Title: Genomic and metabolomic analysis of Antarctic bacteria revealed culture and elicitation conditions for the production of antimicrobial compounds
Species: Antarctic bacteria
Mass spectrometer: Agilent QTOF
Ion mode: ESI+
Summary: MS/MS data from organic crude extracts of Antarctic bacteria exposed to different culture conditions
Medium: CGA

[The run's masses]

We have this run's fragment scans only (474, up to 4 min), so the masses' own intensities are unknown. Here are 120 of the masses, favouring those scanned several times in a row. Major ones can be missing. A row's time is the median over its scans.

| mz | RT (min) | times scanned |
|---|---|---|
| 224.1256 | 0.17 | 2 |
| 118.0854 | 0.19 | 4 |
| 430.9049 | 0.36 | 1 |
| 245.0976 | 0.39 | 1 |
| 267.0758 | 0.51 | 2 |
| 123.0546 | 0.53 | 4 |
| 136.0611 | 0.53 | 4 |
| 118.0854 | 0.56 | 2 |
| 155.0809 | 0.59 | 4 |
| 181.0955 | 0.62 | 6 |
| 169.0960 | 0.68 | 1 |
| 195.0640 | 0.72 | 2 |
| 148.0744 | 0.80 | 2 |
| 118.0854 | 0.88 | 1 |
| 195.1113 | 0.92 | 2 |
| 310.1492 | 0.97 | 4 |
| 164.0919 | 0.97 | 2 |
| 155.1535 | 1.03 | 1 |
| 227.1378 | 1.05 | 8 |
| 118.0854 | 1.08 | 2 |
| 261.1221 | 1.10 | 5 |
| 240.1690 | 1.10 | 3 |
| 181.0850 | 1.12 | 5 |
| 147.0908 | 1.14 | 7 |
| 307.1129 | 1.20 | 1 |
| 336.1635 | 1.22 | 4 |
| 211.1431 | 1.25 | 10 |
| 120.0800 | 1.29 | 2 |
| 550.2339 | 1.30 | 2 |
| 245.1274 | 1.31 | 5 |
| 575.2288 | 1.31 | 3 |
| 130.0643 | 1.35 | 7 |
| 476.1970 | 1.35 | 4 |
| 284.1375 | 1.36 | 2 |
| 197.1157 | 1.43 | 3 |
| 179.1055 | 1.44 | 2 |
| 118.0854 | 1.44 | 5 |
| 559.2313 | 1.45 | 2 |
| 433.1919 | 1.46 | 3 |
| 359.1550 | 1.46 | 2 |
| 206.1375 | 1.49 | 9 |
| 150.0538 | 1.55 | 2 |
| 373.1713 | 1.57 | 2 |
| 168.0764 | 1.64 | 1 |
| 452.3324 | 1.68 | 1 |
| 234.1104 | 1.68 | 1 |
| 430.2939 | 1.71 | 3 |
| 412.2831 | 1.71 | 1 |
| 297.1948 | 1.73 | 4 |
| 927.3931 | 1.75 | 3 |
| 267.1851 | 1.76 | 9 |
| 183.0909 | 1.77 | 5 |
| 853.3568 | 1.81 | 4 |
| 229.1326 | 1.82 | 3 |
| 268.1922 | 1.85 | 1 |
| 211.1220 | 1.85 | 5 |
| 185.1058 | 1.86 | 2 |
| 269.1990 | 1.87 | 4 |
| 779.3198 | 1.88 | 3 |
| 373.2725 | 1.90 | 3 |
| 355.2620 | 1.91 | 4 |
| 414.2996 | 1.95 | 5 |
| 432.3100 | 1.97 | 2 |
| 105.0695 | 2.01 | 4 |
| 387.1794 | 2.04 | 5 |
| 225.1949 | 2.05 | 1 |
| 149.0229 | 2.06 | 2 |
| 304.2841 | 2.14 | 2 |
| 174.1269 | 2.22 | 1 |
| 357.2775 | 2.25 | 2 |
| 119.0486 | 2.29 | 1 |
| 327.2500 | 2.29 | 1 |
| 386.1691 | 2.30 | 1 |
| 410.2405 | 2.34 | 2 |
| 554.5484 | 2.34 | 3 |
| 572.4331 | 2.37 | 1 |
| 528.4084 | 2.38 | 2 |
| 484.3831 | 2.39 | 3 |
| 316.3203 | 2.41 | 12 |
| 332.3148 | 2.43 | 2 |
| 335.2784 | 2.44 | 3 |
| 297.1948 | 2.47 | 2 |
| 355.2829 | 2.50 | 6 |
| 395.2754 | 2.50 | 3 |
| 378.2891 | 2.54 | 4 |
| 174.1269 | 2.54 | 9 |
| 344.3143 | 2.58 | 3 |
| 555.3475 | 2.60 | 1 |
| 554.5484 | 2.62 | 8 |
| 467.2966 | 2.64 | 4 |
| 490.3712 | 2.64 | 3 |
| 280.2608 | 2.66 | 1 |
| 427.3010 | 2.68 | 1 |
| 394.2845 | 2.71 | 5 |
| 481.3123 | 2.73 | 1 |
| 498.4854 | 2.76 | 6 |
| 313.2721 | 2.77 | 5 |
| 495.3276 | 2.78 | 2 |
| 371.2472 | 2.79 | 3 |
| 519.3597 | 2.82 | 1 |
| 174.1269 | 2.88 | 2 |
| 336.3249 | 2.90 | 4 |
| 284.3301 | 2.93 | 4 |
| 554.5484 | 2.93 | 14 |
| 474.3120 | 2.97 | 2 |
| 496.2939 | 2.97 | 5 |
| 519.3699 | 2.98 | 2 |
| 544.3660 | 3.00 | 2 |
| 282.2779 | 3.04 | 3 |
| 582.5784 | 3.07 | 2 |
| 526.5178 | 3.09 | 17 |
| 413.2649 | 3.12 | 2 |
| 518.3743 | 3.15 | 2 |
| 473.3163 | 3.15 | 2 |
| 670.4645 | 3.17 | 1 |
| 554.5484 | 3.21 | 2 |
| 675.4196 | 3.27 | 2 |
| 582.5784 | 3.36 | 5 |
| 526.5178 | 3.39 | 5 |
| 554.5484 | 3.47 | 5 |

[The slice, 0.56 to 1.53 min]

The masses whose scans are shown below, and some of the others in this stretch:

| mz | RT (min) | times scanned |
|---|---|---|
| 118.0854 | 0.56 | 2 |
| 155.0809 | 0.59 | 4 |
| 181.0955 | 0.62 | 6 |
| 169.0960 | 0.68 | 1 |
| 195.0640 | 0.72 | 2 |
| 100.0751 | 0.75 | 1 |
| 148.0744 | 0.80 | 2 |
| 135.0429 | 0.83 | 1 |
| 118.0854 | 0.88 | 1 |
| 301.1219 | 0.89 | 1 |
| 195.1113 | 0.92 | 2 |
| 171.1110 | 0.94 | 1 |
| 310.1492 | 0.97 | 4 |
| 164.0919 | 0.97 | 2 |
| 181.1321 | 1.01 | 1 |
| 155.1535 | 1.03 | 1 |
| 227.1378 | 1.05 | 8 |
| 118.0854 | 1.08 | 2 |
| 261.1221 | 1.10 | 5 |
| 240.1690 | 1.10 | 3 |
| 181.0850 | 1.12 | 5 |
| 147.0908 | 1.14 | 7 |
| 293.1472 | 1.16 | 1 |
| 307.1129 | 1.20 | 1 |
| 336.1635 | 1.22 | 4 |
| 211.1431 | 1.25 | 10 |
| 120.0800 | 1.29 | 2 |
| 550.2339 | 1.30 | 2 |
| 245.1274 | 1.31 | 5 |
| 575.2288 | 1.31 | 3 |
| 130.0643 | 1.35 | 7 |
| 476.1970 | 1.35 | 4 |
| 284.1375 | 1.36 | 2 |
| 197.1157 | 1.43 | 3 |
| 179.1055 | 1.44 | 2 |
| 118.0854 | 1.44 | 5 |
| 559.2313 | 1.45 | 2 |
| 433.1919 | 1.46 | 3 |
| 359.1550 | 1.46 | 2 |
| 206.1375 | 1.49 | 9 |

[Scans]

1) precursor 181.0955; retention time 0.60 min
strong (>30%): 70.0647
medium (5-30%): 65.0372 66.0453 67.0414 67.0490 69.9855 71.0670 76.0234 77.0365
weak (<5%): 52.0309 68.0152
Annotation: Composition C9H13N2O2+; not identified further. A better scan would help confirm this.
Peak formulas, by exact mass: 65.0372 = C5H5+; 70.0647 = C4H8N+

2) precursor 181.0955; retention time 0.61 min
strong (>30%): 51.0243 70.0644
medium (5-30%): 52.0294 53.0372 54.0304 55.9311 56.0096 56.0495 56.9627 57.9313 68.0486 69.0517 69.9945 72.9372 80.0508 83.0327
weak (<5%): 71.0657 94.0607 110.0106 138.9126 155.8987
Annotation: Composition C9H13N2O2+; not identified further. A better scan would help confirm this.
Peak formulas, by exact mass: 51.0243 = C4H3+; 53.0372 = C4H5+; 56.0495 = C3H6N+; 68.0486 = C4H6N+; 70.0644 = C4H8N+; 80.0508 = C5H6N+

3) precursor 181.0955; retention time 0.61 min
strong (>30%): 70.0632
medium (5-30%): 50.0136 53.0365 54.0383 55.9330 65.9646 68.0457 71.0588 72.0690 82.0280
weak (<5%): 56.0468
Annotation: Composition C9H13N2O2+; not identified further. A better scan would help confirm this. Much of the strong signal is not assigned to this ion.

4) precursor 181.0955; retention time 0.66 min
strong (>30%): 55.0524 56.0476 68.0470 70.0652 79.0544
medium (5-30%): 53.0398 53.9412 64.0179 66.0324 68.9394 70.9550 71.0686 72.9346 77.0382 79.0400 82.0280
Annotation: Composition C9H13N2O2+; not identified further. A better scan would help confirm this.
Peak formulas, by exact mass: 53.0398 = C4H5+; 64.0179 = C4H2N+; 66.0324 = C4H4N+; 70.0652 = C4H8N+; 77.0382 = C6H5+; 79.0544 = C6H7+; 82.0280 = C4H4NO+ (C5H9NO lost)

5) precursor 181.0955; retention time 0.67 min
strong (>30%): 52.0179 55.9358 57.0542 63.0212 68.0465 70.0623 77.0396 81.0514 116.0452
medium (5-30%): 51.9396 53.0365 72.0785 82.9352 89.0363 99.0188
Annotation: Composition C9H13N2O2+; not identified further. A better scan would help confirm this. Much of the strong signal is not assigned to this ion.

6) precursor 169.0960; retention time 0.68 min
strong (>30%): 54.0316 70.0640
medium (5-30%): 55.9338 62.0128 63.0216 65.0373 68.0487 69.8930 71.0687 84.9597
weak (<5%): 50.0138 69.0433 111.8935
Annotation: C8H13N2O2+; most likely C8H12N2O2 as [M+H]+. No structure assigned. A better scan would help confirm this.
Peak formulas, by exact mass: 63.0216 = C5H3+; 65.0373 = C5H5+; 68.0487 = C4H6N+; 70.0640 = C4H8N+ (C4H5NO2 lost)

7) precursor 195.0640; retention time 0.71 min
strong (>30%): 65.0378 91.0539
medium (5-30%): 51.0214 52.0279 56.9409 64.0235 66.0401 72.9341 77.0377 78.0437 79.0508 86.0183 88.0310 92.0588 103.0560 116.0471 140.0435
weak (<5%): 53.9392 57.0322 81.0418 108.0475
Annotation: C10H11O4+; most likely C10H10O4 as [M+H]+. No structure assigned.
Peak formulas, by exact mass: 51.0214 = C4H3+; 57.0322 = C3H5O+; 65.0378 = C5H5+; 77.0377 = C6H5+; 91.0539 = C7H7+
Structure candidates for C10H10O4 [M+H]+, most likely first: Dimethyl terephthalate, COC(=O)c1ccc(C(=O)OC)cc1, p=0.15; something else, p=0.85

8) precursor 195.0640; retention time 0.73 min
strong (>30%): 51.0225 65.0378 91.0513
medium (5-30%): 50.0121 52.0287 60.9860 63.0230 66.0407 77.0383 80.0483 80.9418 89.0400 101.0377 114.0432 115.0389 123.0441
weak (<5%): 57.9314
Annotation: C10H11O4+; most likely C10H10O4 as [M+H]+. No structure assigned.
Peak formulas, by exact mass: 51.0225 = C4H3+; 63.0230 = C5H3+; 65.0378 = C5H5+; 77.0383 = C6H5+; 101.0377 = C8H5+ (C2H6O4 lost); 115.0389 = C5H7O3+ (C5H4O lost); 123.0441 = C7H7O2+ (C3H4O2 lost)
Structure candidates for C10H10O4 [M+H]+, most likely first: Dimethyl terephthalate, COC(=O)c1ccc(C(=O)OC)cc1, p=0.06; 3-(benzyloxy)-3-oxopropanoic acid, O=C(O)CC(=O)OCc1ccccc1, p=0.05; something else, p=0.89

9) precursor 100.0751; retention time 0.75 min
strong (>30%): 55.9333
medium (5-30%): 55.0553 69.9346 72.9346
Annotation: Ion formula probably C5H10NO+. Much of the strong signal is not assigned to this ion.

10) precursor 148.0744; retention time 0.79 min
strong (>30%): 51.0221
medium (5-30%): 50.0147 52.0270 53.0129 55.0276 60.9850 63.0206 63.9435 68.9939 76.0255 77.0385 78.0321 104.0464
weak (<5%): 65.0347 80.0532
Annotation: Ion formula probably C9H10NO+.
Peak formulas, by exact mass: 51.0221 = C4H3+ (C5H7NO lost); 77.0385 = C6H5+ (C3H5NO lost); 78.0321 = C5H4N+ (C4H6O lost)

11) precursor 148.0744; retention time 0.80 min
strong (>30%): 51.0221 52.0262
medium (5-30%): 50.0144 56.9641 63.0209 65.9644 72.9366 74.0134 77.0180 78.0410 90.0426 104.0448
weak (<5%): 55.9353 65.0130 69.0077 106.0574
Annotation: Ion formula probably C9H10NO+.
Peak formulas, by exact mass: 51.0221 = C4H3+ (C5H7NO lost)

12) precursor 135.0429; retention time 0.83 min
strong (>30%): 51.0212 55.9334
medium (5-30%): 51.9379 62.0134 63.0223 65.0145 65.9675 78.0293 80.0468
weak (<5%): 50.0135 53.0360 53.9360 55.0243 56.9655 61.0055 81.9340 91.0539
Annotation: Ion formula probably C8H7O2+. Much of the strong signal is not assigned to this ion.

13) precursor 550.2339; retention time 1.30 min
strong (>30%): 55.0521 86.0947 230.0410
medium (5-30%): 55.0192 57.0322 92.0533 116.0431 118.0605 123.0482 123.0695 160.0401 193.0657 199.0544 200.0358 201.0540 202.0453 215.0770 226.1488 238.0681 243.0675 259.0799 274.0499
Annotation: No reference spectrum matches. Formula: undetermined. Fragments with one fitting formula: 86.0947 C5H12N+, 57.0322 C3H5O+, 55.0192 C3H3O+. Often a marker: 86.0947 (leucine or isoleucine immonium); isomers are possible.

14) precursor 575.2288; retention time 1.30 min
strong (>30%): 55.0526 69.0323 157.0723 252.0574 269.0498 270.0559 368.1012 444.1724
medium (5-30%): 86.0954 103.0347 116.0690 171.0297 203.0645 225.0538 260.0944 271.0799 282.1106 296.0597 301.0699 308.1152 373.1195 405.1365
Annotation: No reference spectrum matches. Formula: undetermined. Fragments with one fitting formula: 116.0690 C5H10NO2+, 86.0954 C5H12N+, 55.0526 C4H7+. Often a marker: 86.0954 (leucine or isoleucine immonium); isomers are possible.

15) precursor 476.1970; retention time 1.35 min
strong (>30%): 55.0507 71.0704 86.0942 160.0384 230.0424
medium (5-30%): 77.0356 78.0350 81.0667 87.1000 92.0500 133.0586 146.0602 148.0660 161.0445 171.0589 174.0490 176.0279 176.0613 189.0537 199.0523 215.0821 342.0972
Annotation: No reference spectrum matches. Formula: undetermined. Fragments with one fitting formula: 92.0500 C6H6N+.

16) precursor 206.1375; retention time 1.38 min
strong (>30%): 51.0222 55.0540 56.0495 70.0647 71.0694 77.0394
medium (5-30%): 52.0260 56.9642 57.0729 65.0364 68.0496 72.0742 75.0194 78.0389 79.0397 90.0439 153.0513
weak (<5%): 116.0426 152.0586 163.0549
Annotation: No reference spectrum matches. Candidate ion formulas, none certain: C9H20NO4+, score 0.64. Under C9H20NO4+: fragment formulas: 79.0397 C2H7O3+, 77.0394 C6H5+, 55.0540 C4H7+, 51.0222 C4H3+.

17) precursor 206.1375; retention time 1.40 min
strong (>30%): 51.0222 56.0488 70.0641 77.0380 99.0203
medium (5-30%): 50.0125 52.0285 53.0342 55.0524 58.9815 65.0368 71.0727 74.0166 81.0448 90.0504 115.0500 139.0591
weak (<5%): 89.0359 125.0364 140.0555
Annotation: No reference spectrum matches. Candidate ion formulas, none certain: C9H20NO4+, score 0.62. Under C9H20NO4+: assigned product ions: 77.0380 C6H5+, 65.0368 C5H5+, 55.0524 C4H7+, 51.0222 C4H3+.

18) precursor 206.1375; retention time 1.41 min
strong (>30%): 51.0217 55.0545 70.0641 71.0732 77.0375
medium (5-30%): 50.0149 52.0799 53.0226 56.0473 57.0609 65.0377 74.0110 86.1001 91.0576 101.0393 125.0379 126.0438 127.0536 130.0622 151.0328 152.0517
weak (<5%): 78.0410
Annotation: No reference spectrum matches. Candidate ion formulas, none certain: C9H20NO4+, score 0.52. Under C9H20NO4+: assigned ions: 101.0393 C8H5+, 77.0375 C6H5+, 65.0377 C5H5+, 55.0545 C4H7+, 51.0217 C4H3+.

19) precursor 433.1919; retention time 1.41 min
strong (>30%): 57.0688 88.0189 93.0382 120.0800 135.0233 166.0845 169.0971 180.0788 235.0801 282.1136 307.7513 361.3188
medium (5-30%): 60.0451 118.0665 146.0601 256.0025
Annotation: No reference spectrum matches. Candidate ion formulas, none certain: C26H29N2O2S+, score 0.13. Fragments with one fitting formula: 60.0451 C2H6NO+, 57.0688 C4H9+.

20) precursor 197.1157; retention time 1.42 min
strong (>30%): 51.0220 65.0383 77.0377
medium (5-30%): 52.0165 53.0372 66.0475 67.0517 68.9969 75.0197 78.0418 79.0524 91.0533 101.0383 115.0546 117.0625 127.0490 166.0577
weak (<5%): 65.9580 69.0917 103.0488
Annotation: C11H17O3+; most likely C11H16O3 as [M+H]+. No structure assigned.
Peak formulas, by exact mass: 51.0220 = C4H3+; 53.0372 = C4H5+; 65.0383 = C5H5+; 68.9969 = C3HO2+; 77.0377 = C6H5+; 79.0524 = C6H7+; 91.0533 = C7H7+; 101.0383 = C8H5+; 115.0546 = C9H7+

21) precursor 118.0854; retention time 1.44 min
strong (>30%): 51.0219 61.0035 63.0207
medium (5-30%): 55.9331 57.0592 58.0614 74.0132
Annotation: Composition C5H12NO2+; not identified further. Much of the strong signal is not assigned to this ion.

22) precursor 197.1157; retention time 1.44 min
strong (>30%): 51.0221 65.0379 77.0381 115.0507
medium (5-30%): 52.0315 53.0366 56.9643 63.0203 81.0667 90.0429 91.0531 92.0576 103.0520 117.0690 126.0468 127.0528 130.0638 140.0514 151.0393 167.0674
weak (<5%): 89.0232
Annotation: C11H17O3+; most likely C11H16O3 as [M+H]+. No structure assigned. A better scan would help confirm this.
Peak formulas, by exact mass: 51.0221 = C4H3+; 65.0379 = C5H5+; 77.0381 = C6H5+; 89.0232 = C3H5O3+; 91.0531 = C7H7+; 117.0690 = C9H9+; 127.0528 = C10H7+

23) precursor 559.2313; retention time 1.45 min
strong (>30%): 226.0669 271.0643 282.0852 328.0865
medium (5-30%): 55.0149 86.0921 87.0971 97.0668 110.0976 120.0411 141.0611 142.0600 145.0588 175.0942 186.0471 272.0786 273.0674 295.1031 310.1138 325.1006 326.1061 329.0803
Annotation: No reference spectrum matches. Formula: undetermined. Fragments with one fitting formula: 145.0588 C5H9N2O3+, 110.0976 C7H12N+.

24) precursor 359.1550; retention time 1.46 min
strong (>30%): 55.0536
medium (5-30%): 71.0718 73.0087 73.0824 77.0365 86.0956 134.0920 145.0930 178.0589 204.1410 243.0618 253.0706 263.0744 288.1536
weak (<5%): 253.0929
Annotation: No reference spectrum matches. Formula: undetermined. Fragments with one fitting formula: 86.0956 C5H12N+, 55.0536 C4H7+. Often a marker: 86.0956 (leucine or isoleucine immonium); isomers are possible.

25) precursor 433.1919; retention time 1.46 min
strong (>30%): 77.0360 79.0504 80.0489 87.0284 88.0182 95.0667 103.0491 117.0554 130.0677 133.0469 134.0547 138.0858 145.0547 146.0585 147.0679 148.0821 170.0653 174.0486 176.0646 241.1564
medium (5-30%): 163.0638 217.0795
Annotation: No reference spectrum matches. Formula: undetermined.

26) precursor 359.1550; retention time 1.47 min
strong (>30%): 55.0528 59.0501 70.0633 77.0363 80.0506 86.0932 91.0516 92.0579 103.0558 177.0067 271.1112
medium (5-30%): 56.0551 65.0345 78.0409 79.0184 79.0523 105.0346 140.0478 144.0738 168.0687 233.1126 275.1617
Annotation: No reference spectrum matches. Formula: undetermined. Fragments with one fitting formula: 80.0506 C5H6N+, 79.0184 C5H3O+, 70.0633 C4H8N+, 59.0501 C3H7O+, 55.0528 C4H7+. Often a marker: 70.0633 (proline immonium); isomers are possible.

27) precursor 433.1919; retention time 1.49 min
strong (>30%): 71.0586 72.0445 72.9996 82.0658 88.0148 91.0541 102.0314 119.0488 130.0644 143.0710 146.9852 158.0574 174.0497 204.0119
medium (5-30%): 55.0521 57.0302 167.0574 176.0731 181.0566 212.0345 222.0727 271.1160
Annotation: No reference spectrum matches. Formula: undetermined. Fragments with one fitting formula: 91.0541 C7H7+, 82.0658 C5H8N+, 72.0445 C3H6NO+, 71.0586 C3H7N2+. Often a marker: 91.0541 (benzyl or tropylium); isomers are possible.

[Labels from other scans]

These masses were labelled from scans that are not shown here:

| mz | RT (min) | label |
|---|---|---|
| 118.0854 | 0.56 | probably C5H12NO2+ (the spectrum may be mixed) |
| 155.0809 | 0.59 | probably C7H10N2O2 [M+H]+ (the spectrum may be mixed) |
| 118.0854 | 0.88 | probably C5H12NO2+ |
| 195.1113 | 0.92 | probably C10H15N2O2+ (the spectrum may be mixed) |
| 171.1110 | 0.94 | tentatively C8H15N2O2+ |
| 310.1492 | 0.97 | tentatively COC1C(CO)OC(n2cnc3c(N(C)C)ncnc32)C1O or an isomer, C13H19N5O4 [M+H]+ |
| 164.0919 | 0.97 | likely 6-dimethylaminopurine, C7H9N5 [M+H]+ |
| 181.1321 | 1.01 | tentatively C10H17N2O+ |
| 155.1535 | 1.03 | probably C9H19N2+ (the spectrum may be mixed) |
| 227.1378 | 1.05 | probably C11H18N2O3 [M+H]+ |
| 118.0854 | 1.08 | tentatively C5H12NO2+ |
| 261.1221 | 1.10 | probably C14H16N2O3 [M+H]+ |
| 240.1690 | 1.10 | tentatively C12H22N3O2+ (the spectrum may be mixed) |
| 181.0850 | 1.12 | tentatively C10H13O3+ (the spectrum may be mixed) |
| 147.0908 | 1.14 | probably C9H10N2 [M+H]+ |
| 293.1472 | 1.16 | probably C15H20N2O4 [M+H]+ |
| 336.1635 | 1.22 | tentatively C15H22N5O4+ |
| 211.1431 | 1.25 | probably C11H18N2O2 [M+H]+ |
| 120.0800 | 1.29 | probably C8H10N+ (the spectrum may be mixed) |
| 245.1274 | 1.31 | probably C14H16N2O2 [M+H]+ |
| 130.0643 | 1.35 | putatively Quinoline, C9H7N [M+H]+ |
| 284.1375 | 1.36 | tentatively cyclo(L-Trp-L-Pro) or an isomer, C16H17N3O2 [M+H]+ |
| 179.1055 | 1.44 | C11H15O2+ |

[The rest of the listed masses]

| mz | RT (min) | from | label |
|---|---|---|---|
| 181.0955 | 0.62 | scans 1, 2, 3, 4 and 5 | probably C9H13N2O2+ |
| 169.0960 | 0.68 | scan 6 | probably C8H12N2O2 [M+H]+ |
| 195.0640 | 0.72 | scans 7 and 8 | probably C10H10O4 [M+H]+ |
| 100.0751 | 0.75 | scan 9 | tentatively C5H10NO+ (the spectrum may be mixed) |
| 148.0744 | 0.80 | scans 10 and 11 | tentatively C9H10NO+ |
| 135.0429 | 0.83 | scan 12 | tentatively C8H7O2+ (the spectrum may be mixed) |
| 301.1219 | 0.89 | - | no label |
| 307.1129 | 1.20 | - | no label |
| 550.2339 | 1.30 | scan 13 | no label |
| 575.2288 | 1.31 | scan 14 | no label |
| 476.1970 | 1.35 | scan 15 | no label |
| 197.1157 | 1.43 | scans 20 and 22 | probably C11H16O3 [M+H]+ |
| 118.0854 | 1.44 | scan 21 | probably C5H12NO2+ (the spectrum may be mixed) |
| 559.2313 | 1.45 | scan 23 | no label |
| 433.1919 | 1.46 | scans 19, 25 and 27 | no label |
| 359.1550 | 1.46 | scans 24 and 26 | no label |
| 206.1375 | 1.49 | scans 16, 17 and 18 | no label |